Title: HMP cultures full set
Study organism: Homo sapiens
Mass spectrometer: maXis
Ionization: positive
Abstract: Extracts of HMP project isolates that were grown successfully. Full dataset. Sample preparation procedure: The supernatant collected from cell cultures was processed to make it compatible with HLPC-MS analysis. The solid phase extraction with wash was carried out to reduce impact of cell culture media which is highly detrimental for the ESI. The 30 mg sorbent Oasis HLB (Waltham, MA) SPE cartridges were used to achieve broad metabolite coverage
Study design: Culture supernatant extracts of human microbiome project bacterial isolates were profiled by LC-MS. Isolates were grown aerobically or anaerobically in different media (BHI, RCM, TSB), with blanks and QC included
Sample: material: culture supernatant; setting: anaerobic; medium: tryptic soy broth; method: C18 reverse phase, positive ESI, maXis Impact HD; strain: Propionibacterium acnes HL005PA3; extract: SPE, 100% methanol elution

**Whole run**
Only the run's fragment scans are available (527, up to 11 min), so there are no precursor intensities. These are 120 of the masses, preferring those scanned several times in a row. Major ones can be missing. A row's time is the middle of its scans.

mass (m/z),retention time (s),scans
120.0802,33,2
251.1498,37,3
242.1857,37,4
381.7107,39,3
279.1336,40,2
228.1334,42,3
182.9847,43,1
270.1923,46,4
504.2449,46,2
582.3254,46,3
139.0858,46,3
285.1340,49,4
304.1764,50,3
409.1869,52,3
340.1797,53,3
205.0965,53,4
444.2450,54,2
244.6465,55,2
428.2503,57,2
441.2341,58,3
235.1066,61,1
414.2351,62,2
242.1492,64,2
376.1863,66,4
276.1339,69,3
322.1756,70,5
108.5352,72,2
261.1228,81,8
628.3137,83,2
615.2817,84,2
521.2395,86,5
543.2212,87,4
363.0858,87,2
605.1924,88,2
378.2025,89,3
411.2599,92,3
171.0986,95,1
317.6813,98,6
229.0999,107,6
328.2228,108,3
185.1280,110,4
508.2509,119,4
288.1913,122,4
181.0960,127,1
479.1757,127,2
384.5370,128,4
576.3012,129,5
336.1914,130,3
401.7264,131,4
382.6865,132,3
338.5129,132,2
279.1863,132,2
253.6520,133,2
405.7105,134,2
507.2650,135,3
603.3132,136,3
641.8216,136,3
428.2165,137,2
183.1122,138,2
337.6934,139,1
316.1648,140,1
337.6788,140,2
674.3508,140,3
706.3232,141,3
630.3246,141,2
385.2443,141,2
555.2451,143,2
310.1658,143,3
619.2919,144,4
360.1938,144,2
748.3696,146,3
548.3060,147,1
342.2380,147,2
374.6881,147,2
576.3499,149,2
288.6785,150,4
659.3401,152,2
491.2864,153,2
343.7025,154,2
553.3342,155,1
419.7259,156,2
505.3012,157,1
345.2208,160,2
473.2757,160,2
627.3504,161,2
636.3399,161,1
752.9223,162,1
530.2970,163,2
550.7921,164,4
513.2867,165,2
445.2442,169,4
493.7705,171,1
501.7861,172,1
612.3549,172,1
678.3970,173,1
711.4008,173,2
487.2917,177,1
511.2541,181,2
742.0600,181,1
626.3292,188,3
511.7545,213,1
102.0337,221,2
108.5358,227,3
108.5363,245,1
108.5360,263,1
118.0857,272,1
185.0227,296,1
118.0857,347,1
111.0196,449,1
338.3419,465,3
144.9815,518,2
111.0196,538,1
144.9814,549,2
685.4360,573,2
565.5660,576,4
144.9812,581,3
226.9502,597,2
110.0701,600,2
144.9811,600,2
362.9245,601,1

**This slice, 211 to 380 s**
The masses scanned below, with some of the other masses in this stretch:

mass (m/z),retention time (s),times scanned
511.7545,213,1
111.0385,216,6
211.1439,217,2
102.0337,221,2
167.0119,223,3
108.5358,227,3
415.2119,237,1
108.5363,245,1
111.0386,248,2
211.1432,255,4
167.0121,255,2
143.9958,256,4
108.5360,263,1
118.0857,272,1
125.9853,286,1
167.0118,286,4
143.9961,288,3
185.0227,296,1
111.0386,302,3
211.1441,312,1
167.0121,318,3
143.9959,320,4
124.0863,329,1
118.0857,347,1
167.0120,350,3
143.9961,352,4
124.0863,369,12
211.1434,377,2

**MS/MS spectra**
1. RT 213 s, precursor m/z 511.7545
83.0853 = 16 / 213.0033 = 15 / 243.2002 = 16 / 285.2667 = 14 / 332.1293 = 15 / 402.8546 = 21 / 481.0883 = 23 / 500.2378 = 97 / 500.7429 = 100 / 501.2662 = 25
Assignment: Low-mass fragments fit 83.0853 C6H11+. No formula scored well. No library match.

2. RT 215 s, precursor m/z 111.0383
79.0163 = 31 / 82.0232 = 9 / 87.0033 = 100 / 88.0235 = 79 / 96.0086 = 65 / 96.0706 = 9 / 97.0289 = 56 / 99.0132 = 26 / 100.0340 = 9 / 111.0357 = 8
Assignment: No formula scored well. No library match.

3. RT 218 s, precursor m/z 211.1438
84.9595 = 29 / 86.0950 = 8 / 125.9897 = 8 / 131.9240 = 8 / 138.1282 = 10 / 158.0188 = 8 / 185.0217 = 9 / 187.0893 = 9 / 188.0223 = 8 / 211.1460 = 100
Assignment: Low-mass fragments fit 138.1282 C9H16N+, 86.0950 C5H12N+. No formula scored well. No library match.

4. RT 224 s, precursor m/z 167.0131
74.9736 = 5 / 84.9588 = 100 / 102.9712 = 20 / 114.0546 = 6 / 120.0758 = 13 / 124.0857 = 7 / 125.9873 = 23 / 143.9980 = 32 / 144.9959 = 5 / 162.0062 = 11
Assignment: Likely inorganic or metal-containing ion. Estimated probability 0.80.

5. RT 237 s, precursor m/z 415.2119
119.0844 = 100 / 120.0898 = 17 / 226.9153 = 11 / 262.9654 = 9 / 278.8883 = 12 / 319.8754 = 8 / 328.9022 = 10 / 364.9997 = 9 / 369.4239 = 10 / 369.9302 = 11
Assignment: Likely formula C24H30O6 ([M+H]+, ion C24H31O6+). A better scan would help confirm this. Estimated probability 0.74.
Annotated peaks:
119.0844 C9H11+

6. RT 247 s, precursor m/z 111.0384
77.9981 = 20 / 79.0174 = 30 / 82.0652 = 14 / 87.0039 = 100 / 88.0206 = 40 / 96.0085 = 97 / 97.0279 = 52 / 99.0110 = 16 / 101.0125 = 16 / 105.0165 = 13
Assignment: No formula scored well. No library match.

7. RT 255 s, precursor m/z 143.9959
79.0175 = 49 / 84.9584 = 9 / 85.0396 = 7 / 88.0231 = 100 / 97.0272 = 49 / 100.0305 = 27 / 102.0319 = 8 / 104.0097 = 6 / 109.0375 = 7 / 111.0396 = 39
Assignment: Low-mass fragments fit 79.0175 C5H3O+. No formula scored well. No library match.

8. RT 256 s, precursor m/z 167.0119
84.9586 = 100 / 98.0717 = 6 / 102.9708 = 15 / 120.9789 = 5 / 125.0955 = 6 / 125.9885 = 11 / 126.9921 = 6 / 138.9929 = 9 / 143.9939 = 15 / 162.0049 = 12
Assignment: Likely inorganic or metal-containing ion. Estimated probability 0.80.

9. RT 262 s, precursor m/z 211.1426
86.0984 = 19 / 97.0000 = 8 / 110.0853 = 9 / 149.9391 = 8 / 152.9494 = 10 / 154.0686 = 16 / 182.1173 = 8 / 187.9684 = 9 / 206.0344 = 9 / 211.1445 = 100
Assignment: Composition C11H19N2O2+; not identified further. A better scan would help confirm this.

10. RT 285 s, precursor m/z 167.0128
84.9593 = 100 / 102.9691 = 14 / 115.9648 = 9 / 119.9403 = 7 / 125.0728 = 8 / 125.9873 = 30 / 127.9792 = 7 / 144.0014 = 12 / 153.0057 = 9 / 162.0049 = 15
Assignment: Likely inorganic or metal-containing ion. Estimated probability 0.80.

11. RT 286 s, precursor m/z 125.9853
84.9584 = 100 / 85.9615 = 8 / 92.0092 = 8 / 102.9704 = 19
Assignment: Likely calcium adduct ion: CaC3H4NO2+. A better scan would help confirm this. Estimated probability 0.77.

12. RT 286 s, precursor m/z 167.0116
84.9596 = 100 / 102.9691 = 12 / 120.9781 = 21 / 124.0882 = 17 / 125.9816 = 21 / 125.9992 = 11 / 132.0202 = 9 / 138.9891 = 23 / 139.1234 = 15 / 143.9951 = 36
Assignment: Likely inorganic or metal-containing ion. Estimated probability 0.80.

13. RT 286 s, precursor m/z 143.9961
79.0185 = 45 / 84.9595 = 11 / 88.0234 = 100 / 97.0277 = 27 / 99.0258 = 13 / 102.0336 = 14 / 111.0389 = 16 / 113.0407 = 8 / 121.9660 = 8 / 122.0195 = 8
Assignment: Low-mass fragments fit 79.0185 C5H3O+. No formula scored well. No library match.

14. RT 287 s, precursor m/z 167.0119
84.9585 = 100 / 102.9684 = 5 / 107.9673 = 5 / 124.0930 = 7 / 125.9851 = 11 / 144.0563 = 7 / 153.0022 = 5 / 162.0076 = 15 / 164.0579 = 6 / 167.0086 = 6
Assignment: Likely inorganic or metal-containing ion. Estimated probability 0.80.

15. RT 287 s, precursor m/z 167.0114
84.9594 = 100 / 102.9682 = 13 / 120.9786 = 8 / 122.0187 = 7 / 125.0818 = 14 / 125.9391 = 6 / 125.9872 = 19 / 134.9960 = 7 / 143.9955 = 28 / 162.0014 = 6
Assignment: Likely inorganic or metal-containing ion. Estimated probability 0.80.

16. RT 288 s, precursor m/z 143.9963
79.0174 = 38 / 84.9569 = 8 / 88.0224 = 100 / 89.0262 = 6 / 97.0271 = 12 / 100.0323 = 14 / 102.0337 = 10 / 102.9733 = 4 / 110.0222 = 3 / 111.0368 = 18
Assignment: Low-mass fragments fit 79.0174 C5H3O+. No formula scored well. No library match.

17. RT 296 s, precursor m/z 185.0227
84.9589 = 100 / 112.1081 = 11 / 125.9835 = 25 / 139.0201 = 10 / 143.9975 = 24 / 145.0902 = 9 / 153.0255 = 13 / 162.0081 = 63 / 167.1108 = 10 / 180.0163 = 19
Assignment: No formula scored well. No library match.

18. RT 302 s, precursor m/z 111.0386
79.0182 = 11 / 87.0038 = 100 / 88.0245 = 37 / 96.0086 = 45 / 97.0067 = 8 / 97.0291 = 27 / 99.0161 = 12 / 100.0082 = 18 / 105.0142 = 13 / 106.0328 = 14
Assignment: No formula scored well. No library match.

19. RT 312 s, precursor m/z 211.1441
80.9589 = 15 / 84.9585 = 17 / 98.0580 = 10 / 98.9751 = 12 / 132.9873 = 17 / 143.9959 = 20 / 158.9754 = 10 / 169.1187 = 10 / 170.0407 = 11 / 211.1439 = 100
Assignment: Composition C11H19N2O2+; not identified further. A better scan would help confirm this.

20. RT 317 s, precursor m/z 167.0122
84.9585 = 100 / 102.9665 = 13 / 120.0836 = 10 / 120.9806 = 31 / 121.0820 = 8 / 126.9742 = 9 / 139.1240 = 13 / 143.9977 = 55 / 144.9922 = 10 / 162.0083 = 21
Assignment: Likely inorganic or metal-containing ion. Estimated probability 0.80.

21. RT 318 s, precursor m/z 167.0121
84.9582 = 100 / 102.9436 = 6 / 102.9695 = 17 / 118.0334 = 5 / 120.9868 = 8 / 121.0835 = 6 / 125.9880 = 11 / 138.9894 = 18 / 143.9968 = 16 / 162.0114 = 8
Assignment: Likely inorganic or metal-containing ion. Estimated probability 0.80.

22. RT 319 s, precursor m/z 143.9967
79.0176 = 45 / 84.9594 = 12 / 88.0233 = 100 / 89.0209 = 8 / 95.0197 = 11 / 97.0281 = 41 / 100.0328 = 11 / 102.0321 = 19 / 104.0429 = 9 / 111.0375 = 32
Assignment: Low-mass fragments fit 79.0176 C5H3O+. No formula scored well. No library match.

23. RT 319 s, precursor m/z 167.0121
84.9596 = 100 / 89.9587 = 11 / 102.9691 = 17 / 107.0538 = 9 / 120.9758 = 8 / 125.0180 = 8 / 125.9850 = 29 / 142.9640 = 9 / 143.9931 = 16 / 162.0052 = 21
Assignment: Likely inorganic or metal-containing ion. Estimated probability 0.80.

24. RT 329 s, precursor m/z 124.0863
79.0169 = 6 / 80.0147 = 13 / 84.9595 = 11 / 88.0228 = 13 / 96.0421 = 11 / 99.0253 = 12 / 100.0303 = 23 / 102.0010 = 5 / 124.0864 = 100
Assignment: Composition C6H10N3+; not identified further. A better scan would help confirm this.

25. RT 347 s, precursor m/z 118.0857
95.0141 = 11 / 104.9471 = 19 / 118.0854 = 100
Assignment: Ion formula probably C5H12NO2+. A better scan would help confirm this.

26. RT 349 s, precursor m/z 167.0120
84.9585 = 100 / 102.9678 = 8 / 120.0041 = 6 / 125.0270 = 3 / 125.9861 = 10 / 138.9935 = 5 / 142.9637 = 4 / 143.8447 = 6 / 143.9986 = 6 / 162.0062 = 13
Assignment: Likely inorganic or metal-containing ion. Estimated probability 0.80.

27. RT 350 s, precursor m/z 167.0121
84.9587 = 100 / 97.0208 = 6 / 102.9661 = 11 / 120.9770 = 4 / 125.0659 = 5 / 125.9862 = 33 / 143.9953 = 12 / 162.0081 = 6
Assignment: Likely inorganic or metal-containing ion. Estimated probability 0.80.

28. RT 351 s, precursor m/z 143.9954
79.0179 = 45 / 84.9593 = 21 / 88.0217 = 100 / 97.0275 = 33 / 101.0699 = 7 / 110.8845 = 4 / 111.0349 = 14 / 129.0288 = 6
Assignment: Low-mass fragments fit 79.0179 C5H3O+. No formula scored well. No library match.

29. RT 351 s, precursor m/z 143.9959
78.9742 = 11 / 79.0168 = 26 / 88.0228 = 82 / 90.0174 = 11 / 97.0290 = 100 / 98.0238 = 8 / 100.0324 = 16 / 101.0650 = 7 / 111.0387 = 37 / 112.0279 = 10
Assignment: Low-mass fragments fit 97.0290 C5H5O2+. No formula scored well. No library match.

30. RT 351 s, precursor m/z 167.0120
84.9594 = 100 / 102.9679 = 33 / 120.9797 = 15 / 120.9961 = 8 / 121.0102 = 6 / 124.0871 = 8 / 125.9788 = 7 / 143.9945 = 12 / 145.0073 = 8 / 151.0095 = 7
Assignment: Likely inorganic or metal-containing ion. Estimated probability 0.80.

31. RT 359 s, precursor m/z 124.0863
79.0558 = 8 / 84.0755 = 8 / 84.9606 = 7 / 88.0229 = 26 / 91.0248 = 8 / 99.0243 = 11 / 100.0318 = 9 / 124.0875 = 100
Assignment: Ion formula probably C6H10N3+. A better scan would help confirm this.

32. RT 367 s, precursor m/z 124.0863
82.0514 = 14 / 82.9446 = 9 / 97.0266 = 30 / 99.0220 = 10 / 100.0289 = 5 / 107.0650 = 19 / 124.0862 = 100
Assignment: Ion formula probably C6H10N3+. A better scan would help confirm this.

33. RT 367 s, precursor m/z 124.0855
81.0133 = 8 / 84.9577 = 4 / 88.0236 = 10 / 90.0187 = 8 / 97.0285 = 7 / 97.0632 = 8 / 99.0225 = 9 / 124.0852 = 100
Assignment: Likely inorganic or metal-containing ion. A better scan would help confirm this. Estimated probability 0.55.

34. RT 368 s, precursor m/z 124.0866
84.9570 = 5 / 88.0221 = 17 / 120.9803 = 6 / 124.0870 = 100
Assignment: Ion formula probably C6H10N3+.

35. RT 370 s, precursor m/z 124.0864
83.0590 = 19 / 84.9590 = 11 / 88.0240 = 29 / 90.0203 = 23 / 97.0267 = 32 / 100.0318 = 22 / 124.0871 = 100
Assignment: Ion formula probably C6H10N3+. A better scan would help confirm this.

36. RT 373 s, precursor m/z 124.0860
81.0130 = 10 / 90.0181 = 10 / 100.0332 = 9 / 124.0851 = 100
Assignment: Ion formula probably C6H10N3+. A better scan would help confirm this.

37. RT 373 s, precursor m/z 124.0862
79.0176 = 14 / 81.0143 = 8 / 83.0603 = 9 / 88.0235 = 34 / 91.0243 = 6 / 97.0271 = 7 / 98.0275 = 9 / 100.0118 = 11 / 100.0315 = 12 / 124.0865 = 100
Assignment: Ion formula probably C6H10N3+. A better scan would help confirm this.

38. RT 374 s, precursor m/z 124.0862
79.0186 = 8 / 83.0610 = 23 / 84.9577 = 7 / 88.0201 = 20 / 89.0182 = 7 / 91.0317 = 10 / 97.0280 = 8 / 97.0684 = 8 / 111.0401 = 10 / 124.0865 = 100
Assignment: Composition C6H10N3+; not identified further. A better scan would help confirm this.

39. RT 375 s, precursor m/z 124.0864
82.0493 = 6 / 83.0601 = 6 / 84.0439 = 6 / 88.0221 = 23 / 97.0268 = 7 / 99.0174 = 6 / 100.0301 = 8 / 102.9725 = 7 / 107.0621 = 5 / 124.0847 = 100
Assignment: Low-mass fragments fit 83.0601 C4H7N2+. No formula scored well. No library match.

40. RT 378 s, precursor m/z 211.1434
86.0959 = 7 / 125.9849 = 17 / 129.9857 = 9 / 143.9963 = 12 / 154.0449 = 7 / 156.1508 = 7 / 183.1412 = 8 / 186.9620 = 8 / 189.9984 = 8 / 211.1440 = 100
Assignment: Composition C11H19N2O2+; not identified further. A better scan would help confirm this.

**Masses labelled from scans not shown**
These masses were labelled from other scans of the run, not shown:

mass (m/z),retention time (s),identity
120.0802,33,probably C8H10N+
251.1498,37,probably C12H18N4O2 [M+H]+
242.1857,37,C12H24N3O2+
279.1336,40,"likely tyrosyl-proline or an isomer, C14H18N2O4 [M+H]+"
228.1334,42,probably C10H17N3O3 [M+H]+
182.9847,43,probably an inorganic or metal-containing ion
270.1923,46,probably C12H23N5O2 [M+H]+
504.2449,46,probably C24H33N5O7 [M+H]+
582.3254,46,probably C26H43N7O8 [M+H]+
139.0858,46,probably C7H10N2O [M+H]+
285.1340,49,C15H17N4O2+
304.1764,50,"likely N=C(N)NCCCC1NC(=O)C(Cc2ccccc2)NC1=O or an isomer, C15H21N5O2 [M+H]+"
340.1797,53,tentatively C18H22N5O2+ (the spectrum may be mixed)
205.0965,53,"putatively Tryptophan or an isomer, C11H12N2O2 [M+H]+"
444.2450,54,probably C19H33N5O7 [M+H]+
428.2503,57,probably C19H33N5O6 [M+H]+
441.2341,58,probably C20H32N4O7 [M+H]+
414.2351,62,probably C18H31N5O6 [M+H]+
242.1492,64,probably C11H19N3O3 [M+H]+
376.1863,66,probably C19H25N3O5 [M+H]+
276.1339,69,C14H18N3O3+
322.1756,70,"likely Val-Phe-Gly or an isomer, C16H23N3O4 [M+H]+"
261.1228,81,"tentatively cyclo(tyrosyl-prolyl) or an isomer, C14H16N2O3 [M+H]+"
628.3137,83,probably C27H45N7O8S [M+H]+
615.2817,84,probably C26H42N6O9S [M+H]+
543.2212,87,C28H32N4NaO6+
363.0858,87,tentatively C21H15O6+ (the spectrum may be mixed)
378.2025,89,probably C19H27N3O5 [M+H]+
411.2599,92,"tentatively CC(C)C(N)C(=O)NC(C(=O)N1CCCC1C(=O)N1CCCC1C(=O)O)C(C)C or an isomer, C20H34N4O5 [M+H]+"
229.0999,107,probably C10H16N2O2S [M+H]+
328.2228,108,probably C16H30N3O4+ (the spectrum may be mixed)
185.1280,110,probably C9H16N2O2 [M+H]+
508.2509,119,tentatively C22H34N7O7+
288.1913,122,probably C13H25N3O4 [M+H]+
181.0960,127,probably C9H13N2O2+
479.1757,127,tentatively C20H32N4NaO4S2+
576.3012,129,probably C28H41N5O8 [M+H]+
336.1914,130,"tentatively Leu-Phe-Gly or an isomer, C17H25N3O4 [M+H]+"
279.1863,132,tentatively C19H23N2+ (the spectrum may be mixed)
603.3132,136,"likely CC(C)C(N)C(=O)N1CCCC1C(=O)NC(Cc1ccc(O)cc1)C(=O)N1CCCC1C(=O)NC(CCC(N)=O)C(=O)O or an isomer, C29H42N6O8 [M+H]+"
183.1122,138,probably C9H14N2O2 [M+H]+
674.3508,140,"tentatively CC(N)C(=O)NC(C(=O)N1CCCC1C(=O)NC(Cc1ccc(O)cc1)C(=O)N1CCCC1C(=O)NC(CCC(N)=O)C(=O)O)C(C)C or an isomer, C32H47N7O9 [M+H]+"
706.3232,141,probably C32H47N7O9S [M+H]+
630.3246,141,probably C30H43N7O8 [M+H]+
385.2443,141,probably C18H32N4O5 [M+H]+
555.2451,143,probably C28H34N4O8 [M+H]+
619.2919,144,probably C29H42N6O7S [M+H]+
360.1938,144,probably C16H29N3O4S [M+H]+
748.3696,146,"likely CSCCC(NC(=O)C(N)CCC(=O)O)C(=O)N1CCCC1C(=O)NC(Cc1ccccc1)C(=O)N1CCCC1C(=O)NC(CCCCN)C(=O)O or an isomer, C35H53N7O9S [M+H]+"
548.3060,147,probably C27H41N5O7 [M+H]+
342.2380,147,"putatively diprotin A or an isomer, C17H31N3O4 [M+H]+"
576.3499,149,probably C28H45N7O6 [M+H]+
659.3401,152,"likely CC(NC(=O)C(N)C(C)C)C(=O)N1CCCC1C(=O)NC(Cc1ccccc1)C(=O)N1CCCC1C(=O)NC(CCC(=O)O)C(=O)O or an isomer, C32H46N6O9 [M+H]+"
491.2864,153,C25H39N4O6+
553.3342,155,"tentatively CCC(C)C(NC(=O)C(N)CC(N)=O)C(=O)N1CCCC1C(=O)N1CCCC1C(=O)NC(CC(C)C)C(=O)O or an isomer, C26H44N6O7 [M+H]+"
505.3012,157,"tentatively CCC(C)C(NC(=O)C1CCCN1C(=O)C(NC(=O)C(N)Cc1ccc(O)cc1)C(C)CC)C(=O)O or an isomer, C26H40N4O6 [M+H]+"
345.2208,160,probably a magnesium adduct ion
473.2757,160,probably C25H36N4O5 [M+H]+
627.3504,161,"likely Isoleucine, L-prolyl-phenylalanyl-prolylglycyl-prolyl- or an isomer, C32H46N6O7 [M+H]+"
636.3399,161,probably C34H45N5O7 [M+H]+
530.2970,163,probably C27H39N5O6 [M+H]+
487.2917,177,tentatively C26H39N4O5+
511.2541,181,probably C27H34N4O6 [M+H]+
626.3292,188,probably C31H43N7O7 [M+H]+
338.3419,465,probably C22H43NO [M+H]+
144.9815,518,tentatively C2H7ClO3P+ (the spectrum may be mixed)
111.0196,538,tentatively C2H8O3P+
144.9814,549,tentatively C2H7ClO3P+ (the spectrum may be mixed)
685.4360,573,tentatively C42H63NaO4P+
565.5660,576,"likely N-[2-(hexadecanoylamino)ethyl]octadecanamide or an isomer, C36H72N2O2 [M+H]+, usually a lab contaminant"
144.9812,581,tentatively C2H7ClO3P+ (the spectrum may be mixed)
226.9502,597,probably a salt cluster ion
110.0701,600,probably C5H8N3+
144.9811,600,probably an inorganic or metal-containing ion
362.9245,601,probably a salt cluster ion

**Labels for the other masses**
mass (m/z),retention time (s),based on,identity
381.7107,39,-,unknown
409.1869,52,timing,probably [2M+H]+ of the molecule that gives 205.0965 (putatively Tryptophan or an isomer)
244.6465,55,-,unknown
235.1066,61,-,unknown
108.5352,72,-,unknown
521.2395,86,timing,probably [2M+H]+ of the molecule that gives 261.1228 (tentatively cyclo(tyrosyl-prolyl) or an isomer)
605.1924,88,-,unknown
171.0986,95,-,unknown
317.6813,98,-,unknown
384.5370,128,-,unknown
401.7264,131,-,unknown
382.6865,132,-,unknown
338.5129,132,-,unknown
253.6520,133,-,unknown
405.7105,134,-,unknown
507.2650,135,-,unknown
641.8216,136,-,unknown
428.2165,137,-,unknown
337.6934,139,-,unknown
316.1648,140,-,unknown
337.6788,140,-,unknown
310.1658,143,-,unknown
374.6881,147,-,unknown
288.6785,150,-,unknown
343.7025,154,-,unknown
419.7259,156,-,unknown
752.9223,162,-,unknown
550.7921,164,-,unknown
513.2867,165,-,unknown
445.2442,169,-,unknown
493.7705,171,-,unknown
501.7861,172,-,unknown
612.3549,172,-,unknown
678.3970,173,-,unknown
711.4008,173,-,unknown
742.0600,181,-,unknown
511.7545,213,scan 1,unknown
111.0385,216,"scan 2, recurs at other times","unknown (perhaps background, or a peak's tail)"
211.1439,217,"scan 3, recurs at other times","unknown (perhaps background, or a peak's tail)"
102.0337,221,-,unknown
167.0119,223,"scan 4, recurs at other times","probably an inorganic or metal-containing ion (perhaps background, or a peak's tail)"
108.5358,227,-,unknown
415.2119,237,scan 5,probably C24H30O6 [M+H]+
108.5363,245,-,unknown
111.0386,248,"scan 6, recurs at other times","unknown (perhaps background, or a peak's tail)"
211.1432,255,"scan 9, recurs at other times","probably C11H19N2O2+ (perhaps background, or a peak's tail)"
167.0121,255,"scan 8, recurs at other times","probably an inorganic or metal-containing ion (perhaps background, or a peak's tail)"
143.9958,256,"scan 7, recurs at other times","unknown (perhaps background, or a peak's tail)"
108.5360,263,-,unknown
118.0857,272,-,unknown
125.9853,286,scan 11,probably a calcium adduct ion
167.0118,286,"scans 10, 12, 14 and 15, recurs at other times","probably an inorganic or metal-containing ion (perhaps background, or a peak's tail)"
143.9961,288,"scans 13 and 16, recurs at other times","unknown (perhaps background, or a peak's tail)"
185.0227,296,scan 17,unknown
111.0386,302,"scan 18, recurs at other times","unknown (perhaps background, or a peak's tail)"
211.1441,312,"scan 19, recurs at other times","probably C11H19N2O2+ (perhaps background, or a peak's tail)"
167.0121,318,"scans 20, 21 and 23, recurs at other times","probably an inorganic or metal-containing ion (perhaps background, or a peak's tail)"
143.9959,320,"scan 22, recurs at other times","unknown (perhaps background, or a peak's tail)"
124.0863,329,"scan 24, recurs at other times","probably C6H10N3+ (perhaps background, or a peak's tail)"
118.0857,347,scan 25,tentatively C5H12NO2+
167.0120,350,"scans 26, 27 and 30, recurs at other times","probably an inorganic or metal-containing ion (perhaps background, or a peak's tail)"
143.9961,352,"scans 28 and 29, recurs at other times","unknown (perhaps background, or a peak's tail)"
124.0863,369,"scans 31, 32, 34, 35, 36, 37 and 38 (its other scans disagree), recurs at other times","tentatively C6H10N3+ (perhaps background, or a peak's tail)"
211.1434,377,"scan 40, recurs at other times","probably C11H19N2O2+ (perhaps background, or a peak's tail)"
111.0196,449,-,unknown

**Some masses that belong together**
- At 53 s, 2 masses probably come from one molecule, putatively Tryptophan or an isomer (C11H12N2O2): 205.0965 [M+H]+ and 409.1869 [2M+H]+.
- At 81 s, 2 masses probably come from one molecule, tentatively cyclo(tyrosyl-prolyl) or an isomer (C14H16N2O3): 261.1228 [M+H]+ and 521.2395 [2M+H]+.